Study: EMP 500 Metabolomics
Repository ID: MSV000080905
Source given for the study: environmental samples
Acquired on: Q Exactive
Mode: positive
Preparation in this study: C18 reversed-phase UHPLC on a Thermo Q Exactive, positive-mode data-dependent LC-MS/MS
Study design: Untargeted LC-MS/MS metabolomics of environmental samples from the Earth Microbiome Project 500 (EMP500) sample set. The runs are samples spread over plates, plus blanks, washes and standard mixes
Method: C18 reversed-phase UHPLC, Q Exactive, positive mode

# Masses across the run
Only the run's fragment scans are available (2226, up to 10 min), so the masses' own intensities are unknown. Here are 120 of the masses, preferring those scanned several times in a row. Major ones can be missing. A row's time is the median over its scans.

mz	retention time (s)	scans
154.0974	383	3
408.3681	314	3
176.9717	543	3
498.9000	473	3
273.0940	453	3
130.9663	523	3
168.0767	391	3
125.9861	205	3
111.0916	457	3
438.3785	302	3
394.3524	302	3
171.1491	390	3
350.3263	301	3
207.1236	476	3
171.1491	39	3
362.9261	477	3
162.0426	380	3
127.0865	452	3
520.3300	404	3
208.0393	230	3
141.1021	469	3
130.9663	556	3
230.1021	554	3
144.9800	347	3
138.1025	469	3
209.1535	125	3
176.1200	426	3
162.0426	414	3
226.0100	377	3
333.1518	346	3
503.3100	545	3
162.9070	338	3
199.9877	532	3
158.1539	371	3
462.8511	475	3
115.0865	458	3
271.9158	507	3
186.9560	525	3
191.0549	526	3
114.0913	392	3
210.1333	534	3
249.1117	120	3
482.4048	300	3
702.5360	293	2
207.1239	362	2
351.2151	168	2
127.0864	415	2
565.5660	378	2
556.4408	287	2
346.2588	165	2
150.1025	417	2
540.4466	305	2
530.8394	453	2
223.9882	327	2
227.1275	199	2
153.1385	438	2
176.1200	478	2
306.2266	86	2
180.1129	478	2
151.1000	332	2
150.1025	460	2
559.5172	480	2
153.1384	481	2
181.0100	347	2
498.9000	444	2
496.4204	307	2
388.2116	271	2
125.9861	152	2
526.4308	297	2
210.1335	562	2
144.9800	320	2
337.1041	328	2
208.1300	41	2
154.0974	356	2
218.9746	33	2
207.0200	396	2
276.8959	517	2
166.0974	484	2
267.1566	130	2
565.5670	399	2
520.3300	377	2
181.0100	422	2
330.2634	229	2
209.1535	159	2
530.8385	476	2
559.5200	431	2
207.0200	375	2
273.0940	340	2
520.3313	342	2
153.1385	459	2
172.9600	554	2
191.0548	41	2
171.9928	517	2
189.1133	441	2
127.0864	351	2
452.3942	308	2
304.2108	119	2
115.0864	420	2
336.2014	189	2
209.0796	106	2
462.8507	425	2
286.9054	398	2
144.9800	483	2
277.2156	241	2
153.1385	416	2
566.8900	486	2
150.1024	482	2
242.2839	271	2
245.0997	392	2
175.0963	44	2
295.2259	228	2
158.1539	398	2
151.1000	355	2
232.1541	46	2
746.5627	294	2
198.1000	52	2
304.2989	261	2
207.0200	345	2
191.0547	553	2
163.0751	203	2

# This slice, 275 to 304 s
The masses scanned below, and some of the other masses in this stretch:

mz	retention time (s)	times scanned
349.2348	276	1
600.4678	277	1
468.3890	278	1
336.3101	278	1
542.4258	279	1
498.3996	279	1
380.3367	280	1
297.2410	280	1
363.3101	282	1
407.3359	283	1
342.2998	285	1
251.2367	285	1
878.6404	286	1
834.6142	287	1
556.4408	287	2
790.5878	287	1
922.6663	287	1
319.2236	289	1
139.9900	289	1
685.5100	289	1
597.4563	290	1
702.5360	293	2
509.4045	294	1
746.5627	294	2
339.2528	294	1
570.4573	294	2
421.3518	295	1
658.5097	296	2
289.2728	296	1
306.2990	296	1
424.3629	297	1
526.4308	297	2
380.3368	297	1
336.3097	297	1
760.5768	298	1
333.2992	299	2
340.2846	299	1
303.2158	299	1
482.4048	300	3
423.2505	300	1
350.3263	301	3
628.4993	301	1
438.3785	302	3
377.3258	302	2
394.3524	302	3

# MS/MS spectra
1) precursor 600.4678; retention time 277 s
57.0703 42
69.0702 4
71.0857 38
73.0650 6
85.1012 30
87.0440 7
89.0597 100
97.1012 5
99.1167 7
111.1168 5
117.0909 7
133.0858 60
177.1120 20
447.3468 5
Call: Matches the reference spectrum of Polidocanol. Formula C30H62O10, ion [M+NH4]+, structure C(COCCOCCOCCOCCCCCCCCCCCC)OCCOCCOCCOCCOCCO. Branching and double-bond position are not determined by this spectrum. Compound class: Organooxygen compounds.
Annotated peaks: 57.0703: C4H9+ | 69.0702: C5H9+ | 71.0857: C5H11+ | 73.0650: C4H9O+ | 85.1012: C6H13+ | 87.0440: C4H7O2+ | 89.0597: C4H9O2+ | 97.1012: C7H13+ | 99.1167: C7H15+ | 111.1168: C8H15+ | 117.0909: C6H13O2+ | 177.1120: C8H17O4+

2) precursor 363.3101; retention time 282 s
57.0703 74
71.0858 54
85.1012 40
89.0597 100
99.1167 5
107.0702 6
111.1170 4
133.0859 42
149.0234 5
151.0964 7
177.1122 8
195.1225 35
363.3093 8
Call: [M+H]+, C20H42O5, C(COCCO)OCCOCCOCCCCCCCCCCCC, 3,6,9,12-Tetraoxatetracosan-1-ol [level 2] Chain isomers are possible.
Annotated peaks: 57.0703: C4H9+ | 71.0858: C5H11+ | 85.1012: C6H13+ | 99.1167: C7H15+ | 107.0702: C4H11O3+ | 111.1170: C8H15+ | 151.0964: C6H15O4+ | 195.1225: C8H19O5+ | 363.3093: C20H43O5+ precursor

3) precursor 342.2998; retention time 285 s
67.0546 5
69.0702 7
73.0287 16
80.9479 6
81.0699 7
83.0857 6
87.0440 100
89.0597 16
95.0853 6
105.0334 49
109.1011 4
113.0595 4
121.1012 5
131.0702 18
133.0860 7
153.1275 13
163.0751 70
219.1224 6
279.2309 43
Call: Ion formula probably C20H40NO3+.
Annotated peaks: 67.0546: C5H7+ | 69.0702: C5H9+ | 73.0287: C3H5O2+ | 81.0699: C6H9+ | 83.0857: C6H11+ | 87.0440: C4H7O2+ | 95.0853: C7H11+ | 105.0334: C7H5O+ | 109.1011: C8H13+ | 113.0595: C6H9O2+ | 121.1012: C9H13+ | 131.0702: C6H11O3+ | 153.1275: C10H17O+ | 279.2309: C18H31O2+

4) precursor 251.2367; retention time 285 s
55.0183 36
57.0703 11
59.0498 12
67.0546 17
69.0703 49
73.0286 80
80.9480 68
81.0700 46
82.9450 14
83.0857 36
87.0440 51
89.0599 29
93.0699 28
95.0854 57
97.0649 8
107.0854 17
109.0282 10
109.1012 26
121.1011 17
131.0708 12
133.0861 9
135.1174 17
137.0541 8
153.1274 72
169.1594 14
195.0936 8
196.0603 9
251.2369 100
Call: Ion formula probably C17H31O+.
Chance of each structure: CC1(C)CCCC2(C)C(CCCO)C3CCC2C31 as [M+H]+ 5% | 17-hydroxymargaric acid, O=C(O)CCCCCCCCCCCCCCCCO as [M+H-2H2O]+ 5% | other 90%
Annotated peaks: 55.0183: C3H3O+ | 57.0703: C4H9+ | 59.0498: C3H7O+ | 67.0546: C5H7+ | 69.0703: C5H9+ | 81.0700: C6H9+ | 83.0857: C6H11+ | 93.0699: C7H9+ | 95.0854: C7H11+ | 97.0649: C6H9O+ | 107.0854: C8H11+ | 109.1012: C8H13+ | 121.1011: C9H13+ | 135.1174: C10H15+ | 153.1274: C10H17O+ | 169.1594: C11H21O+ | 251.2369: C17H31O+ precursor

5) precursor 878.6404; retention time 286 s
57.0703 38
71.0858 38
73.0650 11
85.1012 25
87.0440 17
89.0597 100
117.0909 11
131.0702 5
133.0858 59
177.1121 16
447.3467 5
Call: [M+NH4]+ of C43H88O16; a weak lead is CCCCCCCCCCCCCOCCOCCOCCOCCOCCOCCOCCOCCOCCOCCOCCOCCOCCOCCOCCO or something close to it. Likely class: Organooxygen compounds.
Chance of each structure for C43H88O16 [M+NH4]+: CCCCCCCCCCCCCOCCOCCOCCOCCOCCOCCOCCOCCOCCOCCOCCOCCOCCOCCOCCO 28% | CC(C)CCCCCCCCCCOCCOCCOCCOCCOCCOCCOCCOCCOCCOCCOCCOCCOCCOCCOCCO 7% | other 65%
Annotated peaks: 57.0703: C4H9+ | 71.0858: C5H11+ | 73.0650: C4H9O+ | 85.1012: C6H13+ | 87.0440: C4H7O2+ | 89.0597: C4H9O2+ | 117.0909: C6H13O2+ | 131.0702: C6H11O3+ | 177.1121: C8H17O4+ | 447.3467: C28H47O4+

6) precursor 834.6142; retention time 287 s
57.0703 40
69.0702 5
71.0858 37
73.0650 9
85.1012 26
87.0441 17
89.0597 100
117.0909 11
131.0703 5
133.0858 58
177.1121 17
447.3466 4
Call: C41H88NO15+; most likely C41H84O15 as [M+NH4]+. No structure assigned.
Chance of each structure for C41H84O15 [M+NH4]+: CCCCCCCCCCCCCOCCOCCOCCOCCOCCOCCOCCOCCOCCOCCOCCOCCOCCOCCO 28% | CC(C)CCCCCCCCCCOCCOCCOCCOCCOCCOCCOCCOCCOCCOCCOCCOCCOCCOCCO 6% | other 66%
Annotated peaks: 57.0703: C4H9+ | 69.0702: C5H9+ | 71.0858: C5H11+ | 73.0650: C4H9O+ | 85.1012: C6H13+ | 87.0441: C4H7O2+ | 89.0597: C4H9O2+ | 117.0909: C6H13O2+ | 131.0703: C6H11O3+ | 177.1121: C8H17O4+ | 447.3466: C28H47O4+

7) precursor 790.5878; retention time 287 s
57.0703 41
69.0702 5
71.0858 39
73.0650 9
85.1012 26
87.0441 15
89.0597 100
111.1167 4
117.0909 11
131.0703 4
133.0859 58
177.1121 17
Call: C39H84NO14+; most likely C39H80O14 as [M+NH4]+. No structure assigned. Likely class: Organooxygen compounds.
Chance of each structure for C39H80O14 [M+NH4]+: CCCCCCCCCCCCCOCCOCCOCCOCCOCCOCCOCCOCCOCCOCCOCCOCCOCCO 26% | CC(C)CCCCCCCCCCOCCOCCOCCOCCOCCOCCOCCOCCOCCOCCOCCOCCOCCO 5% | other 69%
Annotated peaks: 57.0703: C4H9+ | 69.0702: C5H9+ | 71.0858: C5H11+ | 73.0650: C4H9O+ | 85.1012: C6H13+ | 87.0441: C4H7O2+ | 89.0597: C4H9O2+ | 111.1167: C8H15+ | 117.0909: C6H13O2+ | 131.0703: C6H11O3+ | 177.1121: C8H17O4+

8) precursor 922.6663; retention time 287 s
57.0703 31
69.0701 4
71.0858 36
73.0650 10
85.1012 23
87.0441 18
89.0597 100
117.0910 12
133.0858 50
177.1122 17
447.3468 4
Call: [M+NH4]+ of C45H92O17; a weak lead is CCCCCCCCCCCCCOCCOCCOCCOCCOCCOCCOCCOCCOCCOCCOCCOCCOCCOCCOCCOCCO or something close to it.
Chance of each structure for C45H92O17 [M+NH4]+: CCCCCCCCCCCCCOCCOCCOCCOCCOCCOCCOCCOCCOCCOCCOCCOCCOCCOCCOCCOCCO 33% | CC(C)CCCCCCCCCCOCCOCCOCCOCCOCCOCCOCCOCCOCCOCCOCCOCCOCCOCCOCCOCCO 9% | other 58%
Annotated peaks: 57.0703: C4H9+ | 69.0701: C5H9+ | 71.0858: C5H11+ | 73.0650: C4H9O+ | 85.1012: C6H13+ | 87.0441: C4H7O2+ | 89.0597: C4H9O2+ | 117.0910: C6H13O2+ | 177.1122: C8H17O4+ | 447.3468: C28H47O4+

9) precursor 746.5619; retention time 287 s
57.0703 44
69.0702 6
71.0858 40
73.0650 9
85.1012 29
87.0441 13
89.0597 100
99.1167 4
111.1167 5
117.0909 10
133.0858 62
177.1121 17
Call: C37H80NO13+; most likely C37H76O13 as [M+NH4]+. No structure assigned. Likely class: Organooxygen compounds.
Annotated peaks: 57.0703: C4H9+ | 69.0702: C5H9+ | 71.0858: C5H11+ | 73.0650: C4H9O+ | 85.1012: C6H13+ | 87.0441: C4H7O2+ | 89.0597: C4H9O2+ | 99.1167: C7H15+ | 111.1167: C8H15+ | 117.0909: C6H13O2+ | 177.1121: C8H17O4+

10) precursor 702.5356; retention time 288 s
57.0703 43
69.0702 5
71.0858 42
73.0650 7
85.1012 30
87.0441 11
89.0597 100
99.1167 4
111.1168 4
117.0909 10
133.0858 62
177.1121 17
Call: C35H76NO12+; most likely C35H72O12 as [M+NH4]+. No structure assigned.
Annotated peaks: 57.0703: C4H9+ | 69.0702: C5H9+ | 71.0858: C5H11+ | 73.0650: C4H9O+ | 85.1012: C6H13+ | 87.0441: C4H7O2+ | 89.0597: C4H9O2+ | 99.1167: C7H15+ | 111.1168: C8H15+ | 117.0909: C6H13O2+ | 177.1121: C8H17O4+

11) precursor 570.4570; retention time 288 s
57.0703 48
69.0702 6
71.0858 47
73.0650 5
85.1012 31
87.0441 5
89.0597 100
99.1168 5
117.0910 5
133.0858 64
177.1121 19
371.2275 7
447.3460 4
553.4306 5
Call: [M+NH4]+ of C29H60O9; a weak lead is CCCCCCCCCCCCCOCCOCCOCCOCCOCCOCCOCCOCCO or something close to it.
Chance of each structure for C29H60O9 [M+NH4]+: CCCCCCCCCCCCCOCCOCCOCCOCCOCCOCCOCCOCCO 41% | CC(C)CCCCCCCCCCOCCOCCOCCOCCOCCOCCOCCOCCO 10% | other 49%
Annotated peaks: 57.0703: C4H9+ | 69.0702: C5H9+ | 71.0858: C5H11+ | 73.0650: C4H9O+ | 85.1012: C6H13+ | 87.0441: C4H7O2+ | 89.0597: C4H9O2+ | 99.1168: C7H15+ | 117.0910: C6H13O2+ | 177.1121: C8H17O4+ | 371.2275: C16H35O9+ | 553.4306: C29H61O9+

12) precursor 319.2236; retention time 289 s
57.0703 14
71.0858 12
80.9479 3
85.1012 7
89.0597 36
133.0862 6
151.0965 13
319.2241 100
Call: Ion formula probably C18H32NaO3+. This ion alone may not settle the call.
Annotated peaks: 57.0703: C4H9+ | 71.0858: C5H11+ | 85.1012: C6H13+ | 319.2241: C18H32NaO3+ precursor

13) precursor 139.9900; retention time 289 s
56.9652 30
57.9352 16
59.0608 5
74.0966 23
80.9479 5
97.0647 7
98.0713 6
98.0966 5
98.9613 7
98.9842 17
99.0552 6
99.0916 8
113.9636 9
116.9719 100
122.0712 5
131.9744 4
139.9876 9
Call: Reads as inorganic or metal-containing ion.

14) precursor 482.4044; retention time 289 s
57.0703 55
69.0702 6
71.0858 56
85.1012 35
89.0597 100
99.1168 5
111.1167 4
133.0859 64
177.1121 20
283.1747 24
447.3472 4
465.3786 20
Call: C25H56NO7+; most likely C25H52O7 as [M+NH4]+. No structure assigned. Likely class: Organooxygen compounds.
Annotated peaks: 57.0703: C4H9+ | 69.0702: C5H9+ | 71.0858: C5H11+ | 85.1012: C6H13+ | 99.1168: C7H15+ | 111.1167: C8H15+ | 283.1747: C12H27O7+ | 465.3786: C25H53O7+

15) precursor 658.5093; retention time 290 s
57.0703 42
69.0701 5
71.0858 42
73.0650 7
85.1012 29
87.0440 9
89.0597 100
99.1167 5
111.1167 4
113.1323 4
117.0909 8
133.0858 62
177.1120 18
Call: [M+NH4]+ of C33H68O11; a weak lead is C13-Alcohol-10-ethoxylate, CCCCCCCCCCCCCOCCOCCOCCOCCOCCOCCOCCOCCOCCOCCO or something close to it. Likely class: Organooxygen compounds.
Chance of each structure for C33H68O11 [M+NH4]+: C13-Alcohol-10-ethoxylate, CCCCCCCCCCCCCOCCOCCOCCOCCOCCOCCOCCOCCOCCOCCO 38% | CC(C)CCCCCCCCCCOCCOCCOCCOCCOCCOCCOCCOCCOCCOCCO 4% | other 58%
Annotated peaks: 57.0703: C4H9+ | 69.0701: C5H9+ | 71.0858: C5H11+ | 73.0650: C4H9O+ | 85.1012: C6H13+ | 87.0440: C4H7O2+ | 89.0597: C4H9O2+ | 99.1167: C7H15+ | 111.1167: C8H15+ | 113.1323: C8H17+ | 117.0909: C6H13O2+ | 177.1120: C8H17O4+

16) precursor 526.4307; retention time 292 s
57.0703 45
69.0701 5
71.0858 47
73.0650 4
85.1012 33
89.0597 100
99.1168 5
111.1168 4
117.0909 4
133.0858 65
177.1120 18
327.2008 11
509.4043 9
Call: [M+NH4]+ of C27H56O8; a weak lead is CCCCCCCCCCCCCOCCOCCOCCOCCOCCOCCOCCO or something close to it. Likely class: Organooxygen compounds.
Annotated peaks: 57.0703: C4H9+ | 69.0701: C5H9+ | 71.0858: C5H11+ | 73.0650: C4H9O+ | 85.1012: C6H13+ | 99.1168: C7H15+ | 111.1168: C8H15+ | 117.0909: C6H13O2+ | 327.2008: C14H31O8+ | 509.4043: C27H57O8+

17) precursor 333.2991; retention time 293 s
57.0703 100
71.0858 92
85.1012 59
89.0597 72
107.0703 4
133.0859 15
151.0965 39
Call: [M+H]+ of C19H40O4; a weak lead is 2-[2-(2-tridecoxyethoxy)ethoxy]ethanol, CCCCCCCCCCCCCOCCOCCOCCO or something close to it. Likely class: Organooxygen compounds.
Annotated peaks: 57.0703: C4H9+ | 71.0858: C5H11+ | 85.1012: C6H13+ | 107.0703: C4H11O3+ | 151.0965: C6H15O4+

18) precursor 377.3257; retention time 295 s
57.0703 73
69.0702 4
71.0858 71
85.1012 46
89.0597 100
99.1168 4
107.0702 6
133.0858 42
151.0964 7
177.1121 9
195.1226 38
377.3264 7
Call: [M+H]+ of C21H44O5; a weak lead is 2-[2-[2-(2-tridecoxyethoxy)ethoxy]ethoxy]ethanol, CCCCCCCCCCCCCOCCOCCOCCOCCO or something close to it. Likely class: Organooxygen compounds.
Annotated peaks: 57.0703: C4H9+ | 69.0702: C5H9+ | 71.0858: C5H11+ | 85.1012: C6H13+ | 99.1168: C7H15+ | 107.0702: C4H11O3+ | 151.0964: C6H15O4+ | 195.1226: C8H19O5+ | 377.3264: C21H45O5+ precursor

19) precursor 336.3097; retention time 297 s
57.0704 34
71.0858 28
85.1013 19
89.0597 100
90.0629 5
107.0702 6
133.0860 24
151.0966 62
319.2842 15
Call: [M+NH4]+ of C18H38O4; probably Triethylene Glycol Monododecyl Ether, CCCCCCCCCCCCOCCOCCOCCO or a near isomer. Likely class: Organooxygen compounds.
Annotated peaks: 57.0704: C4H9+ | 71.0858: C5H11+ | 85.1013: C6H13+ | 107.0702: C4H11O3+ | 151.0966: C6H15O4+ | 319.2842: C18H39O4+

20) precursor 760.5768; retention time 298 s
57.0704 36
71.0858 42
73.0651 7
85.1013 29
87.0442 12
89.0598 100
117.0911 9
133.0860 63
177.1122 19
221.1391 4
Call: [M+NH4]+ of C38H78O13; a weak lead is CCCCCCCCCCCCCCOCCOCCOCCOCCOCCOCCOCCOCCOCCOCCOCCOCCO or something close to it. Likely class: Organooxygen compounds.
Annotated peaks: 57.0704: C4H9+ | 71.0858: C5H11+ | 73.0651: C4H9O+ | 85.1013: C6H13+ | 87.0442: C4H7O2+ | 89.0598: C4H9O2+ | 117.0911: C6H13O2+ | 177.1122: C8H17O4+ | 221.1391: C10H21O5+

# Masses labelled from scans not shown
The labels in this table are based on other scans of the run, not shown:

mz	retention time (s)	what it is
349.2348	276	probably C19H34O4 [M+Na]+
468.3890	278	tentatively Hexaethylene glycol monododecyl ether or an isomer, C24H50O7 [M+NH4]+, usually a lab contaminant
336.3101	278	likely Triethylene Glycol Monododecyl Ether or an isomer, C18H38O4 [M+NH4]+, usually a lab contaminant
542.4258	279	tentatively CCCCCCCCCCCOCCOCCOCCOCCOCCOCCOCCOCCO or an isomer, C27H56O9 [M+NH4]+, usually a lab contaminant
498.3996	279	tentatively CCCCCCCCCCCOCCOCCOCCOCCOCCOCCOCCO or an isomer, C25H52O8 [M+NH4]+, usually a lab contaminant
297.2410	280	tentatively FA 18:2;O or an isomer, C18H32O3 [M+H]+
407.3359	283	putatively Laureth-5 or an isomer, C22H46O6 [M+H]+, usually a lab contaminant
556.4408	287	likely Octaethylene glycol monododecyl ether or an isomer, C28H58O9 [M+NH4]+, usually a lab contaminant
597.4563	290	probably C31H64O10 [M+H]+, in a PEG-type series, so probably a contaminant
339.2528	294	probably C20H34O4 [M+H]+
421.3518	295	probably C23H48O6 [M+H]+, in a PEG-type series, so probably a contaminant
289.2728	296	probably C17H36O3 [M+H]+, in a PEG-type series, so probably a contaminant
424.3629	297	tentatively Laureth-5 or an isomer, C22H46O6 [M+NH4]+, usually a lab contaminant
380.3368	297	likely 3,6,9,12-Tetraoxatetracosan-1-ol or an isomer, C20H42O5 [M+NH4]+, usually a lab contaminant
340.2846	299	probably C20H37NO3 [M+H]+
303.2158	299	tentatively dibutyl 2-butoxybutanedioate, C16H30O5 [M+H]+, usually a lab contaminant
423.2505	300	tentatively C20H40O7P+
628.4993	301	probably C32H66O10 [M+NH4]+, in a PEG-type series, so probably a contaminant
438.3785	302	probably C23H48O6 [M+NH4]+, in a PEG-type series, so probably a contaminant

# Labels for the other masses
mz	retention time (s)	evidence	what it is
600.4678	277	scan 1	putatively Polidocanol or an isomer, C30H62O10 [M+NH4]+, usually a lab contaminant
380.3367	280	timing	probably [M+NH4]+ of the molecule that gives 363.3101 (putatively 3,6,9,12-Tetraoxatetracosan-1-ol or an isomer), usually a lab contaminant
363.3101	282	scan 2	putatively 3,6,9,12-Tetraoxatetracosan-1-ol or an isomer, C20H42O5 [M+H]+, usually a lab contaminant
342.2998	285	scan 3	tentatively C20H40NO3+
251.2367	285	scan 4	tentatively C17H31O+
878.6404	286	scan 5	tentatively CCCCCCCCCCCCCOCCOCCOCCOCCOCCOCCOCCOCCOCCOCCOCCOCCOCCOCCOCCO or an isomer, C43H88O16 [M+NH4]+, usually a lab contaminant
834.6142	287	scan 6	probably C41H84O15 [M+NH4]+
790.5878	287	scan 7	probably C39H80O14 [M+NH4]+
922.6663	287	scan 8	tentatively CCCCCCCCCCCCCOCCOCCOCCOCCOCCOCCOCCOCCOCCOCCOCCOCCOCCOCCOCCOCCO or an isomer, C45H92O17 [M+NH4]+, usually a lab contaminant
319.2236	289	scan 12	tentatively C18H32NaO3+
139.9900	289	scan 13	probably an inorganic or metal-containing ion
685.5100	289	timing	probably [M+H]+ of the molecule that gives 702.5360 (C35H72O12)
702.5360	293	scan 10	probably C35H72O12 [M+NH4]+
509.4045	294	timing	probably [M+H]+ of the molecule that gives 526.4308 (tentatively CCCCCCCCCCCCCOCCOCCOCCOCCOCCOCCOCCO or an isomer), usually a lab contaminant
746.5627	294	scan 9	probably C37H76O13 [M+NH4]+
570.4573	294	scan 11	tentatively CCCCCCCCCCCCCOCCOCCOCCOCCOCCOCCOCCOCCO or an isomer, C29H60O9 [M+NH4]+, usually a lab contaminant
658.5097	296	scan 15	tentatively C13-Alcohol-10-ethoxylate or an isomer, C33H68O11 [M+NH4]+, usually a lab contaminant
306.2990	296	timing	probably [M+NH4]+ of the molecule that gives 289.2728 (C17H36O3), in a PEG-type series, so probably a contaminant
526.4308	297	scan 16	tentatively CCCCCCCCCCCCCOCCOCCOCCOCCOCCOCCOCCO or an isomer, C27H56O8 [M+NH4]+, usually a lab contaminant
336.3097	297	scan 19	likely Triethylene Glycol Monododecyl Ether or an isomer, C18H38O4 [M+NH4]+, usually a lab contaminant
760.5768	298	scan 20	tentatively CCCCCCCCCCCCCCOCCOCCOCCOCCOCCOCCOCCOCCOCCOCCOCCOCCO or an isomer, C38H78O13 [M+NH4]+, usually a lab contaminant
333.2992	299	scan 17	tentatively 2-[2-(2-tridecoxyethoxy)ethoxy]ethanol or an isomer, C19H40O4 [M+H]+, usually a lab contaminant
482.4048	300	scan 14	probably C25H52O7 [M+NH4]+, in a PEG-type series, so probably a contaminant
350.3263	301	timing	probably [M+NH4]+ of the molecule that gives 333.2992 (tentatively 2-[2-(2-tridecoxyethoxy)ethoxy]ethanol or an isomer), usually a lab contaminant
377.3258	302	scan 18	tentatively 2-[2-[2-(2-tridecoxyethoxy)ethoxy]ethoxy]ethanol or an isomer, C21H44O5 [M+H]+, usually a lab contaminant
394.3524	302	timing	probably [M+NH4]+ of the molecule that gives 377.3258 (C21H44O5), usually a lab contaminant

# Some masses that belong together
- At 282 s, 2 masses probably come from one molecule, putatively 3,6,9,12-Tetraoxatetracosan-1-ol or an isomer (C20H42O5), usually a lab contaminant: 363.3101 [M+H]+ and 380.3367 [M+NH4]+.
- At 293 s, 2 masses probably come from one molecule, C35H72O12: 702.5360 [M+NH4]+ and 685.5100 [M+H]+.
- At 296 s, 2 masses probably come from one molecule, C17H36O3, in a PEG-type series, so probably a contaminant: 289.2728 [M+H]+ and 306.2990 [M+NH4]+.
- At 297 s, 2 masses probably come from one molecule, tentatively CCCCCCCCCCCCCOCCOCCOCCOCCOCCOCCOCCO or an isomer (C27H56O8), usually a lab contaminant: 526.4308 [M+NH4]+ and 509.4045 [M+H]+.
- At 299 s, 2 masses probably come from one molecule, tentatively 2-[2-(2-tridecoxyethoxy)ethoxy]ethanol or an isomer (C19H40O4), usually a lab contaminant: 333.2992 [M+H]+ and 350.3263 [M+NH4]+.
- At 302 s, 2 masses probably come from one molecule, tentatively 2-[2-[2-(2-tridecoxyethoxy)ethoxy]ethoxy]ethanol or an isomer (C21H44O5), usually a lab contaminant: 377.3258 [M+H]+ and 394.3524 [M+NH4]+.